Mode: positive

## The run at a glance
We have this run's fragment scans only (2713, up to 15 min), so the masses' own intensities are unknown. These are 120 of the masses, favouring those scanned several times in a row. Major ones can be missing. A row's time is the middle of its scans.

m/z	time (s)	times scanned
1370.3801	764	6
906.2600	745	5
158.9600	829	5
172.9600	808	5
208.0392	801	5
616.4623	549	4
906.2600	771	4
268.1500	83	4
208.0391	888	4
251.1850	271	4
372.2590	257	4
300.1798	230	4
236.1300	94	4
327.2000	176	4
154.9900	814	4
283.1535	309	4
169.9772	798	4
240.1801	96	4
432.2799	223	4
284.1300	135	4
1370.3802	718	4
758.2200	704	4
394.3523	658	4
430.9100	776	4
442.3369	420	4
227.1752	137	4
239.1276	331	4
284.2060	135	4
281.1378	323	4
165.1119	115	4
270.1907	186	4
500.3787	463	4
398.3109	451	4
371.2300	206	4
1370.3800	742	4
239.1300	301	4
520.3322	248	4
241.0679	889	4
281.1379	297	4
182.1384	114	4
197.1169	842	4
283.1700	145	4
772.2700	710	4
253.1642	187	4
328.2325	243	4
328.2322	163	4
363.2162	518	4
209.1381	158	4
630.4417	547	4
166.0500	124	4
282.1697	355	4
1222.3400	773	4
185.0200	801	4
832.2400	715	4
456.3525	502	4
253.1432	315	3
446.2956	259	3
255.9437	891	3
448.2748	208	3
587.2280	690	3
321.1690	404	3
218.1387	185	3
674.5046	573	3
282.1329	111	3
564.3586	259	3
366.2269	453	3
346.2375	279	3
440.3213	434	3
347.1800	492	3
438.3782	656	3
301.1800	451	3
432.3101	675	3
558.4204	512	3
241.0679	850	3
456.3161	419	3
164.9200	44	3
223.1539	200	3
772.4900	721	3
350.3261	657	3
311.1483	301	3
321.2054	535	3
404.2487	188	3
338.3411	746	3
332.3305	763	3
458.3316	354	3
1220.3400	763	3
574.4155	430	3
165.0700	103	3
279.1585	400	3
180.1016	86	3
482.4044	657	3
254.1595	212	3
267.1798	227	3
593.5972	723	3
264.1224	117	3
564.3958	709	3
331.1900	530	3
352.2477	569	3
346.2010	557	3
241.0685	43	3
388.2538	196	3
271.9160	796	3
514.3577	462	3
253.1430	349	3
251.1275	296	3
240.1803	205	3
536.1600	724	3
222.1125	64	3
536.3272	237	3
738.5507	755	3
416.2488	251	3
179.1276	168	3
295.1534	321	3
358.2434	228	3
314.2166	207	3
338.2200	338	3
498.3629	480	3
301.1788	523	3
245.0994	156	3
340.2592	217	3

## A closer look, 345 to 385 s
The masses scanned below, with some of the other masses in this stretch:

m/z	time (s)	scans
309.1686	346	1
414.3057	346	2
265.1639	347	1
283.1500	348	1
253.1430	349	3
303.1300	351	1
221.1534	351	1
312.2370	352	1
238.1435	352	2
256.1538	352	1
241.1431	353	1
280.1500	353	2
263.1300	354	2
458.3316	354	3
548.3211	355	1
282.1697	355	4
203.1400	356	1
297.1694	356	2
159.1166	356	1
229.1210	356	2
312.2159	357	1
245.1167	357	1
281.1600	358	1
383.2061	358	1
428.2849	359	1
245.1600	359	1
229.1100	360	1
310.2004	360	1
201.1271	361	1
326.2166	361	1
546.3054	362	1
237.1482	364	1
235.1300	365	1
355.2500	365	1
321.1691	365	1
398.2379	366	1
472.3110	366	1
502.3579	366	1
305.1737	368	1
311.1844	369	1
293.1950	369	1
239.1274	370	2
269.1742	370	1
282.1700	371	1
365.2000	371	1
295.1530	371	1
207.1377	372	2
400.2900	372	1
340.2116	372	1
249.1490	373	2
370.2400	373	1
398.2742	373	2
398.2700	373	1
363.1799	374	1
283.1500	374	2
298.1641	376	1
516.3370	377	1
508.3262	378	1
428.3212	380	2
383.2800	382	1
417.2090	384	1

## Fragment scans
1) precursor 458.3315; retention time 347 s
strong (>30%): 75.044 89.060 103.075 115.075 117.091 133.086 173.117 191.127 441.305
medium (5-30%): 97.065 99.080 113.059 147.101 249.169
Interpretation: Likely formula C21H44O9 ([M+NH4]+, ion C21H48NO9+). Confidence 0.98.
Assigned peaks: 75.044 = C3H7O2+; 89.060 = C4H9O2+; 97.065 = C6H9O+; 99.080 = C6H11O+; 103.075 = C5H11O2+; 113.059 = C6H9O2+; 115.075 = C6H11O2+; 117.091 = C6H13O2+; 147.101 = C7H15O3+; 173.117 = C9H17O3+; 191.127 = C9H19O4+; 249.169 = C12H25O5+; 441.305 = C21H45O9+ loss of NH3

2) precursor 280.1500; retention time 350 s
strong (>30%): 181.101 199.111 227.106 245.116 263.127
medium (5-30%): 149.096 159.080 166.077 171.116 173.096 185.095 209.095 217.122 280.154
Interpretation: No confident formula. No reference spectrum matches.

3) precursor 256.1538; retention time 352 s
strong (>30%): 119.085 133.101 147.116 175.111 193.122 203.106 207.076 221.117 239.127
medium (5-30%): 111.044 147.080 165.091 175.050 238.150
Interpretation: Likely formula C13H18O4 ([M+NH4]+, ion C13H22NO4+). Confidence 0.98.
Assigned peaks: 111.044 = C6H7O2+; 119.085 = C9H11+; 147.080 = C10H11O+; 147.116 = C11H15+; 165.091 = C10H13O2+ loss of C3H9NO2; 175.111 = C12H15O+; 193.122 = C12H17O2+ loss of CH5NO2; 203.106 = C13H15O2+ loss of 2 H2O + NH3; 221.117 = C13H17O3+ loss of H2O + NH3; 239.127 = C13H19O4+ loss of NH3

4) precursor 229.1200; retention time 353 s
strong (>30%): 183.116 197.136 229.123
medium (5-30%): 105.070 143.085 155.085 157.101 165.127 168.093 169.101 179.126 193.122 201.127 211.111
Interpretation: The ion is C15H17O2+. Confidence 0.92.
Assigned peaks: 105.070 = C8H9+; 143.085 = C11H11+ loss of C4H6O2; 155.085 = C12H11+ loss of C3H6O2; 157.101 = C12H13+ loss of C3H4O2; 168.093 = C13H12+•; 169.101 = C13H13+ loss of C2H4O2; 183.116 = C14H15+ loss of CH2O2; 201.127 = C14H17O+ loss of CO; 211.111 = C15H15O+ loss of H2O; 229.123 = C15H17O2+ (precursor)

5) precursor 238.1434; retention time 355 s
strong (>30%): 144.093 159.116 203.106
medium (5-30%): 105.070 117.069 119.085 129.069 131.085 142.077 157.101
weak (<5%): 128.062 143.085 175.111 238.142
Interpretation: Likely formula C13H16O3 ([M+NH4]+, ion C13H20NO3+). Confidence 0.98.
Assigned peaks: 105.070 = C8H9+; 117.069 = C9H9+; 119.085 = C9H11+; 129.069 = C10H9+; 131.085 = C10H11+; 143.085 = C11H11+; 144.093 = C11H12+•; 157.101 = C12H13+; 175.111 = C12H15O+ loss of CH5NO2; 203.106 = C13H15O2+ loss of H2O + NH3; 238.142 = C13H20NO3+ (precursor)

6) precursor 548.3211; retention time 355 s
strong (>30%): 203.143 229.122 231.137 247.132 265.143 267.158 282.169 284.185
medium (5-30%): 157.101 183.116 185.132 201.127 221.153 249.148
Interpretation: The ion is C30H46NO8+. Confidence 0.96.
Assigned peaks: 157.101 = C12H13+; 183.116 = C14H15+; 185.132 = C14H17+; 201.127 = C14H17O+; 203.143 = C14H19O+; 221.153 = C14H21O2+; 229.122 = C15H17O2+; 231.137 = C15H19O2+; 247.132 = C15H19O3+; 249.148 = C15H21O3+; 265.143 = C15H21O4+; 267.158 = C15H23O4+; 282.169 = C15H24NO4+; 284.185 = C15H26NO4+

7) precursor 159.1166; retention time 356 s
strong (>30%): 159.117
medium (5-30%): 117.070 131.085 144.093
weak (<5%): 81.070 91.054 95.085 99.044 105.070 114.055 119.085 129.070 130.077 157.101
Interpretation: The ion is C12H15+. Confidence 1.00.
Assigned peaks: 81.070 = C6H9+ loss of C6H6; 91.054 = C7H7+ loss of C5H8; 95.085 = C7H11+ loss of C5H4; 105.070 = C8H9+ loss of C4H6; 117.070 = C9H9+ loss of C3H6; 119.085 = C9H11+ loss of C3H4; 129.070 = C10H9+ loss of C2H6; 131.085 = C10H11+ loss of C2H4; 144.093 = C11H12+•

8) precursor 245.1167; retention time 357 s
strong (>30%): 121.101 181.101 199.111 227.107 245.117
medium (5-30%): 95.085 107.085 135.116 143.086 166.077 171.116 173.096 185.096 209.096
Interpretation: The ion is C15H17O3+. Confidence 1.00.
Assigned peaks: 95.085 = C7H11+; 107.085 = C8H11+; 143.086 = C11H11+; 166.077 = C13H10+•; 171.116 = C13H15+ loss of C2H2O3; 173.096 = C12H13O+ loss of C3H4O2; 181.101 = C14H13+ loss of CH2O2 + H2O; 185.096 = C13H13O+ loss of C2H4O2; 199.111 = C14H15O+ loss of CH2O2; 209.096 = C15H13O+ loss of 2 H2O; 227.107 = C15H15O2+ loss of H2O; 245.117 = C15H17O3+ (precursor)

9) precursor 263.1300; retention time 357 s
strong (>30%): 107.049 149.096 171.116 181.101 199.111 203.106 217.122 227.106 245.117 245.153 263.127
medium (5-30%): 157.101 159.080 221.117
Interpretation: Tentative composition C15H19O4+. Confidence 0.80.
Assigned peaks: 107.049 = C7H7O+; 149.096 = C10H13O+; 157.101 = C12H13+; 159.080 = C11H11O+; 171.116 = C13H15+ loss of C2H4O4; 181.101 = C14H13+; 199.111 = C14H15O+ loss of CH2O2 + H2O; 203.106 = C13H15O2+ loss of C2H4O2; 217.122 = C14H17O2+ loss of CH2O2; 221.117 = C13H17O3+ loss of C2H2O; 227.106 = C15H15O2+ loss of 2 H2O; 245.117 = C15H17O3+ loss of H2O; 263.127 = C15H19O4+ (precursor)

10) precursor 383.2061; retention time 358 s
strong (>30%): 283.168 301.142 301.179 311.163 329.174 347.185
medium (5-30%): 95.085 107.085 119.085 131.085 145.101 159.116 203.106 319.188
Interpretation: The ion is C20H31O7+. Confidence 0.98.
Assigned peaks: 95.085 = C7H11+; 107.085 = C8H11+; 119.085 = C9H11+; 131.085 = C10H11+; 203.106 = C13H15O2+; 283.168 = C19H23O2+; 301.142 = C18H21O4+; 301.179 = C19H25O3+; 311.163 = C20H23O3+; 329.174 = C20H25O4+ loss of 3 H2O; 347.185 = C20H27O5+ loss of 2 H2O

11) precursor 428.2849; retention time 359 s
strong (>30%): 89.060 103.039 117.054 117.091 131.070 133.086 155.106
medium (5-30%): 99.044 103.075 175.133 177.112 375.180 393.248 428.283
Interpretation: Likely formula C19H38O9 ([M+NH4]+, ion C19H42NO9+). Confidence 0.95.
Assigned peaks: 89.060 = C4H9O2+; 99.044 = C5H7O2+; 103.039 = C4H7O3+; 103.075 = C5H11O2+; 117.054 = C5H9O3+; 117.091 = C6H13O2+; 131.070 = C6H11O3+; 155.106 = C9H15O2+; 175.133 = C9H19O3+; 177.112 = C8H17O4+; 393.248 = C19H37O8+ loss of H2O + NH3; 428.283 = C19H42NO9+ (precursor)

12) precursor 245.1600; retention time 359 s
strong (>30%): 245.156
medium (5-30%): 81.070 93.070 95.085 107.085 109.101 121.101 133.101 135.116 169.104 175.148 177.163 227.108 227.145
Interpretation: Formula candidates: C10H21N4O3+ 0.22. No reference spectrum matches.

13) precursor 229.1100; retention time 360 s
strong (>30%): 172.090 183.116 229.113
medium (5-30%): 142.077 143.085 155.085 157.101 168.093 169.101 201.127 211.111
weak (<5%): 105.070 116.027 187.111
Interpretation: Low-mass fragments fit 169.101 C13H13+, 157.101 C12H13+, 155.085 C12H11+. No confident formula. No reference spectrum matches.

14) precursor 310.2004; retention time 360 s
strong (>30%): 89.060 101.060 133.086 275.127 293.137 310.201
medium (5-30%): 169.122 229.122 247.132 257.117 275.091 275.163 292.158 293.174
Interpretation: Likely formula C17H24O4 ([M+NH4]+, ion C17H28NO4+). Confidence 0.90.
Assigned peaks: 101.060 = C5H9O2+; 169.122 = C10H17O2+; 229.122 = C15H17O2+; 247.132 = C15H19O3+; 275.163 = C17H23O3+ loss of H2O + NH3; 293.174 = C17H25O4+ loss of NH3; 310.201 = C17H28NO4+ (precursor)

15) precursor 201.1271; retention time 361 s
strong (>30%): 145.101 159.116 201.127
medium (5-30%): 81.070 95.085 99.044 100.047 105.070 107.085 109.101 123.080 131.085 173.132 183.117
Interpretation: The ion is C14H17O+. Confidence 0.99.
Assigned peaks: 81.070 = C6H9+; 95.085 = C7H11+; 105.070 = C8H9+ loss of C6H8O; 107.085 = C8H11+ loss of C6H6O; 109.101 = C8H13+ loss of C6H4O; 123.080 = C8H11O+ loss of C6H6; 131.085 = C10H11+ loss of C4H6O; 173.132 = C13H17+ loss of CO; 183.117 = C14H15+ loss of H2O; 201.127 = C14H17O+ (precursor)

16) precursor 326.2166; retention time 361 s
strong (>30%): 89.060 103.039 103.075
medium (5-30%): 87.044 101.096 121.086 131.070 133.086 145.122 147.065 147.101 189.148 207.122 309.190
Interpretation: Likely formula C14H28O7 ([M+NH4]+, ion C14H32NO7+). Confidence 0.99.
Assigned peaks: 87.044 = C4H7O2+; 89.060 = C4H9O2+; 101.096 = C6H13O+; 103.039 = C4H7O3+; 103.075 = C5H11O2+; 131.070 = C6H11O3+; 145.122 = C8H17O2+; 147.065 = C6H11O4+; 147.101 = C7H15O3+; 189.148 = C10H21O3+; 207.122 = C9H19O5+; 309.190 = C14H29O7+ loss of NH3
Ranked candidates for C14H28O7 [M+NH4]+: 2-[2-[2-[2-(2-butoxyethoxy)ethoxy]ethoxy]ethoxy]acetic acid, CCCCOCCOCCOCCOCCOCC(=O)O (0.46); none of these (0.54)

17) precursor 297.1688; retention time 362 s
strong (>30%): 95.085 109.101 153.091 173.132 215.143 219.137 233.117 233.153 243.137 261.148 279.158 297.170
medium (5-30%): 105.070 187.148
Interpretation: The ion is C16H25O5+. Confidence 0.93.
Assigned peaks: 95.085 = C7H11+; 105.070 = C8H9+; 109.101 = C8H13+; 153.091 = C9H13O2+; 173.132 = C13H17+; 187.148 = C14H19+; 215.143 = C15H19O+; 219.137 = C14H19O2+ loss of C2H6O3; 233.117 = C14H17O3+; 233.153 = C15H21O2+ loss of CH2O2 + H2O; 243.137 = C16H19O2+ loss of 3 H2O; 261.148 = C16H21O3+ loss of 2 H2O; 279.158 = C16H23O4+ loss of H2O; 297.170 = C16H25O5+ (precursor)

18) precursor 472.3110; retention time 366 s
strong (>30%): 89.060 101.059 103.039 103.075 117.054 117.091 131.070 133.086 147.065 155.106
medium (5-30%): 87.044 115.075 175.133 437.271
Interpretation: Likely formula C21H42O10 ([M+NH4]+, ion C21H46NO10+). Confidence 0.97.
Assigned peaks: 87.044 = C4H7O2+; 89.060 = C4H9O2+; 101.059 = C5H9O2+; 103.039 = C4H7O3+; 103.075 = C5H11O2+; 115.075 = C6H11O2+; 117.054 = C5H9O3+; 117.091 = C6H13O2+; 131.070 = C6H11O3+; 147.065 = C6H11O4+; 155.106 = C9H15O2+; 175.133 = C9H19O3+
Ranked candidates for C21H42O10 [M+NH4]+: C=CCOCCOCCOCCOCCOCCOCCOCCOCCOCCO (0.28); CCCCOC(=O)CCOCCOCCOCCOCCOCCOCCOCCO (0.06); none of these (0.66)

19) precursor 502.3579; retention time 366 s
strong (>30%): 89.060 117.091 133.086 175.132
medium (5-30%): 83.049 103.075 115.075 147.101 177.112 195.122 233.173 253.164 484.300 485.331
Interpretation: Likely formula C23H48O10 ([M+NH4]+, ion C23H52NO10+). Confidence 0.98.
Assigned peaks: 83.049 = C5H7O+; 89.060 = C4H9O2+; 103.075 = C5H11O2+; 115.075 = C6H11O2+; 117.091 = C6H13O2+; 147.101 = C7H15O3+; 175.132 = C9H19O3+; 177.112 = C8H17O4+; 195.122 = C8H19O5+; 233.173 = C12H25O4+; 253.164 = C11H25O6+; 485.331 = C23H49O10+ loss of NH3
Ranked candidates for C23H48O10 [M+NH4]+: CC(CO)OCC(C)OCC(C)OCC(C)OCC(C)OCCOCCOCCOCCO (in silico) (0.13); none of these (0.87)

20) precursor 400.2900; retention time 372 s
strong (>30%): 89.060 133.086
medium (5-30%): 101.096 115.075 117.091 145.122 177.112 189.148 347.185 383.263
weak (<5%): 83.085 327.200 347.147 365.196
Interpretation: Likely formula C18H38O8 ([M+NH4]+, ion C18H42NO8+). Confidence 1.00.
Assigned peaks: 83.085 = C6H11+; 89.060 = C4H9O2+; 101.096 = C6H13O+; 115.075 = C6H11O2+; 117.091 = C6H13O2+; 145.122 = C8H17O2+; 177.112 = C8H17O4+; 189.148 = C10H21O3+; 327.200 = C14H31O8+ loss of C4H11N; 383.263 = C18H39O8+ loss of NH3
Ranked candidates for C18H38O8 [M+NH4]+: CCCCOCCOCCOCCOCCOCCOCCOCCO (0.37); CC(C)COCCOCCOCCOCCOCCOCCOCCO (0.04); none of these (0.59)

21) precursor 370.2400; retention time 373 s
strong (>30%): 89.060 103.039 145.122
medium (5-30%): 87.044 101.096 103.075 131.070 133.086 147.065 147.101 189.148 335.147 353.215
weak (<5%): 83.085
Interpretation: Formula candidates: C20H36NO3S+ 0.52. If right, neutral C20H35NO3S, [M+H]+. Under C20H36NO3S+: fragment formulas: 189.148 C10H21O3+, 147.101 C7H15O3+, 145.122 C8H17O2+, 131.070 C6H11O3+, 103.075 C5H11O2+, 103.039 C4H7O3+, 101.096 C6H13O+, 87.044 C4H7O2+, 83.085 C6H11+. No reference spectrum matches.

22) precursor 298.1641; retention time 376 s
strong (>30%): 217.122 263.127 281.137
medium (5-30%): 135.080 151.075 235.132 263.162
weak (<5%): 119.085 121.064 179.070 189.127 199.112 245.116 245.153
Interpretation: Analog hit: Ambrosic acid | C=C(C(=O)O)C1CC2(C)C(=O)CCC23OC1CC3C | [M+NH4]+ | delta +15.9949 | +O. Formula C15H20O5, [M+NH4]+. The scaffold is a hypothesis.
Assigned peaks: 119.085 = C9H11+; 121.064 = C8H9O+; 135.080 = C9H11O+; 179.070 = C10H11O3+; 189.127 = C13H17O+; 199.112 = C14H15O+; 217.122 = C14H17O2+; 235.132 = C14H19O3+ loss of CH5NO2; 245.116 = C15H17O3+ loss of 2 H2O + NH3; 263.127 = C15H19O4+ loss of H2O + NH3; 281.137 = C15H21O5+ loss of NH3

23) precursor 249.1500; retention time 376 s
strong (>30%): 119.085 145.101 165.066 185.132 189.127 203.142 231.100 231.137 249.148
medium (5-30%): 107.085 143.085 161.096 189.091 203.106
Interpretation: Likely formula C15H20O3 ([M+H]+, ion C15H21O3+). Confidence 0.83.
Assigned peaks: 107.085 = C8H11+; 119.085 = C9H11+; 143.085 = C11H11+; 161.096 = C11H13O+ loss of C4H8O2; 185.132 = C14H17+ loss of CH2O2 + H2O; 189.091 = C12H13O2+ loss of C3H8O; 189.127 = C13H17O+ loss of C2H4O2; 203.106 = C13H15O2+ loss of C2H6O; 203.142 = C14H19O+ loss of CH2O2; 231.137 = C15H19O2+ loss of H2O; 249.148 = C15H21O3+ (precursor)

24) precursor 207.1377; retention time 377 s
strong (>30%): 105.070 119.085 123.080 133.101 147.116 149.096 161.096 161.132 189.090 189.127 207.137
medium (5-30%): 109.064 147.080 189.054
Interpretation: The ion is C13H19O2+. Confidence 1.00.
Assigned peaks: 105.070 = C8H9+; 109.064 = C7H9O+ loss of C6H10O; 119.085 = C9H11+ loss of C4H8O2; 123.080 = C8H11O+ loss of C5H8O; 147.080 = C10H11O+ loss of C3H8O; 147.116 = C11H15+ loss of C2H4O2; 149.096 = C10H13O+ loss of C3H6O; 161.096 = C11H13O+ loss of C2H6O; 161.132 = C12H17+ loss of CH2O2; 189.127 = C13H17O+ loss of H2O; 207.137 = C13H19O2+ (precursor)

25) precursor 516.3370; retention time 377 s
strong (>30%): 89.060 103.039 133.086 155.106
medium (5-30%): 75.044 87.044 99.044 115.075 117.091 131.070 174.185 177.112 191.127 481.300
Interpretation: Likely formula C23H46O11 ([M+NH4]+, ion C23H50NO11+). Confidence 0.97.
Assigned peaks: 75.044 = C3H7O2+; 87.044 = C4H7O2+; 89.060 = C4H9O2+; 99.044 = C5H7O2+; 103.039 = C4H7O3+; 115.075 = C6H11O2+; 117.091 = C6H13O2+; 131.070 = C6H11O3+; 155.106 = C9H15O2+; 174.185 = C10H24NO+; 177.112 = C8H17O4+; 191.127 = C9H19O4+; 481.300 = C23H45O10+ loss of H2O + NH3
Ranked candidates for C23H46O11 [M+NH4]+: C=CCOCCOCCOCCOCCOCCOCCOCCOCCOCCOCCO (0.22); none of these (0.78)

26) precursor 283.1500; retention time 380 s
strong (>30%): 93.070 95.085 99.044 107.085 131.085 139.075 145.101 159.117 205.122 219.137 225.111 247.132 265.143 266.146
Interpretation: Tentative composition C11H19N6O3+. This ion alone may not settle the call. Confidence 0.52.
Assigned peaks: 93.070 = C7H9+; 95.085 = C7H11+; 99.044 = C5H7O2+; 225.111 = C10H15N3O3+•

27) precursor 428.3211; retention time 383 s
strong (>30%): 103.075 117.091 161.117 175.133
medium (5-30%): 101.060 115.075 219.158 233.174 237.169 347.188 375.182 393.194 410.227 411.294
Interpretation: Likely formula C20H42O8 ([M+NH4]+, ion C20H46NO8+). Confidence 0.99.
Assigned peaks: 101.060 = C5H9O2+; 103.075 = C5H11O2+; 115.075 = C6H11O2+; 117.091 = C6H13O2+; 161.117 = C8H17O3+; 175.133 = C9H19O3+; 219.158 = C11H23O4+; 233.174 = C12H25O4+; 237.169 = C11H25O5+; 411.294 = C20H43O8+ loss of NH3

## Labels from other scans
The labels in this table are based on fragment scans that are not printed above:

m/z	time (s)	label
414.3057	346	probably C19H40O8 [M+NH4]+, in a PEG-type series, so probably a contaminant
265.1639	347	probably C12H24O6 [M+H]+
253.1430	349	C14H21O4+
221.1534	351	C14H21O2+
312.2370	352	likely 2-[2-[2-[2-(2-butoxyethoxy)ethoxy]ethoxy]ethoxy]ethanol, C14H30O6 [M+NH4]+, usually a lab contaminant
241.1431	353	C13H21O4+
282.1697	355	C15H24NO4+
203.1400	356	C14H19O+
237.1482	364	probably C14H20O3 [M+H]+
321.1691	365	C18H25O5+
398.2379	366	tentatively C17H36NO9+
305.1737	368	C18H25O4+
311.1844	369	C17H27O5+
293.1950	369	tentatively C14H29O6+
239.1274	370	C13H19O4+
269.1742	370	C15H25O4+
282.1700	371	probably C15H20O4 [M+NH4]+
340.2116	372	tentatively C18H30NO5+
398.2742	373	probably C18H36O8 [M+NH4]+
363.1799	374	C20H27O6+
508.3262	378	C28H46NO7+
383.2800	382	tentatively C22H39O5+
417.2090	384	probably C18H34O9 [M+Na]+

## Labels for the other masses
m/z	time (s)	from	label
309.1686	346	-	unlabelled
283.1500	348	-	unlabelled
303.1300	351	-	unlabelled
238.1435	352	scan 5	probably C13H16O3 [M+NH4]+
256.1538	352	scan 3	probably C13H18O4 [M+NH4]+
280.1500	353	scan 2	unlabelled
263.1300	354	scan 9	tentatively C15H19O4+
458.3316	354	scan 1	probably C21H44O9 [M+NH4]+, in a PEG-type series, so probably a contaminant
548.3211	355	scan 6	C30H46NO8+
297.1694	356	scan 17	C16H25O5+
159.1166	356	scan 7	C12H15+
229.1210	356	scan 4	C15H17O2+
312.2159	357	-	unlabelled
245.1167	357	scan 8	C15H17O3+
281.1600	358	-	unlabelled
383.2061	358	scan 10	C20H31O7+
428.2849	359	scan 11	probably C19H38O9 [M+NH4]+, in a PEG-type series, so probably a contaminant
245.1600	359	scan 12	unlabelled
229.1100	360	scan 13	unlabelled
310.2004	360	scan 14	probably C17H24O4 [M+NH4]+
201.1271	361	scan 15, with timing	probably [M+H-2H2O]+ of the molecule that gives 237.1482 (C14H20O3)
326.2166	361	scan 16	probably C14H28O7 [M+NH4]+
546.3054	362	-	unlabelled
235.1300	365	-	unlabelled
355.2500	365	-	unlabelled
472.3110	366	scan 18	probably C21H42O10 [M+NH4]+, in a PEG-type series, so probably a contaminant
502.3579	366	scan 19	probably C23H48O10 [M+NH4]+, in a PEG-type series, so probably a contaminant
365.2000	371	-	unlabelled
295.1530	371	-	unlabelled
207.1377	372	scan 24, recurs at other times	C13H19O2+ (perhaps background, or a peak's tail)
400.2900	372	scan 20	probably C18H38O8 [M+NH4]+, in a PEG-type series, so probably a contaminant
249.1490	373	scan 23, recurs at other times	probably C15H20O3 [M+H]+ (perhaps background, or a peak's tail)
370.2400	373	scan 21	unlabelled
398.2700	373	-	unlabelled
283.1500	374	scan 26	tentatively C11H19N6O3+
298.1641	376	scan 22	probably C15H20O5 [M+NH4]+
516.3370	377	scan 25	probably C23H46O11 [M+NH4]+, in a PEG-type series, so probably a contaminant
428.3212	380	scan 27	probably C20H42O8 [M+NH4]+

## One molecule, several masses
- At 364 s, 2 masses probably come from one molecule, C14H20O3: 237.1482 [M+H]+ and 201.1271 [M+H-2H2O]+.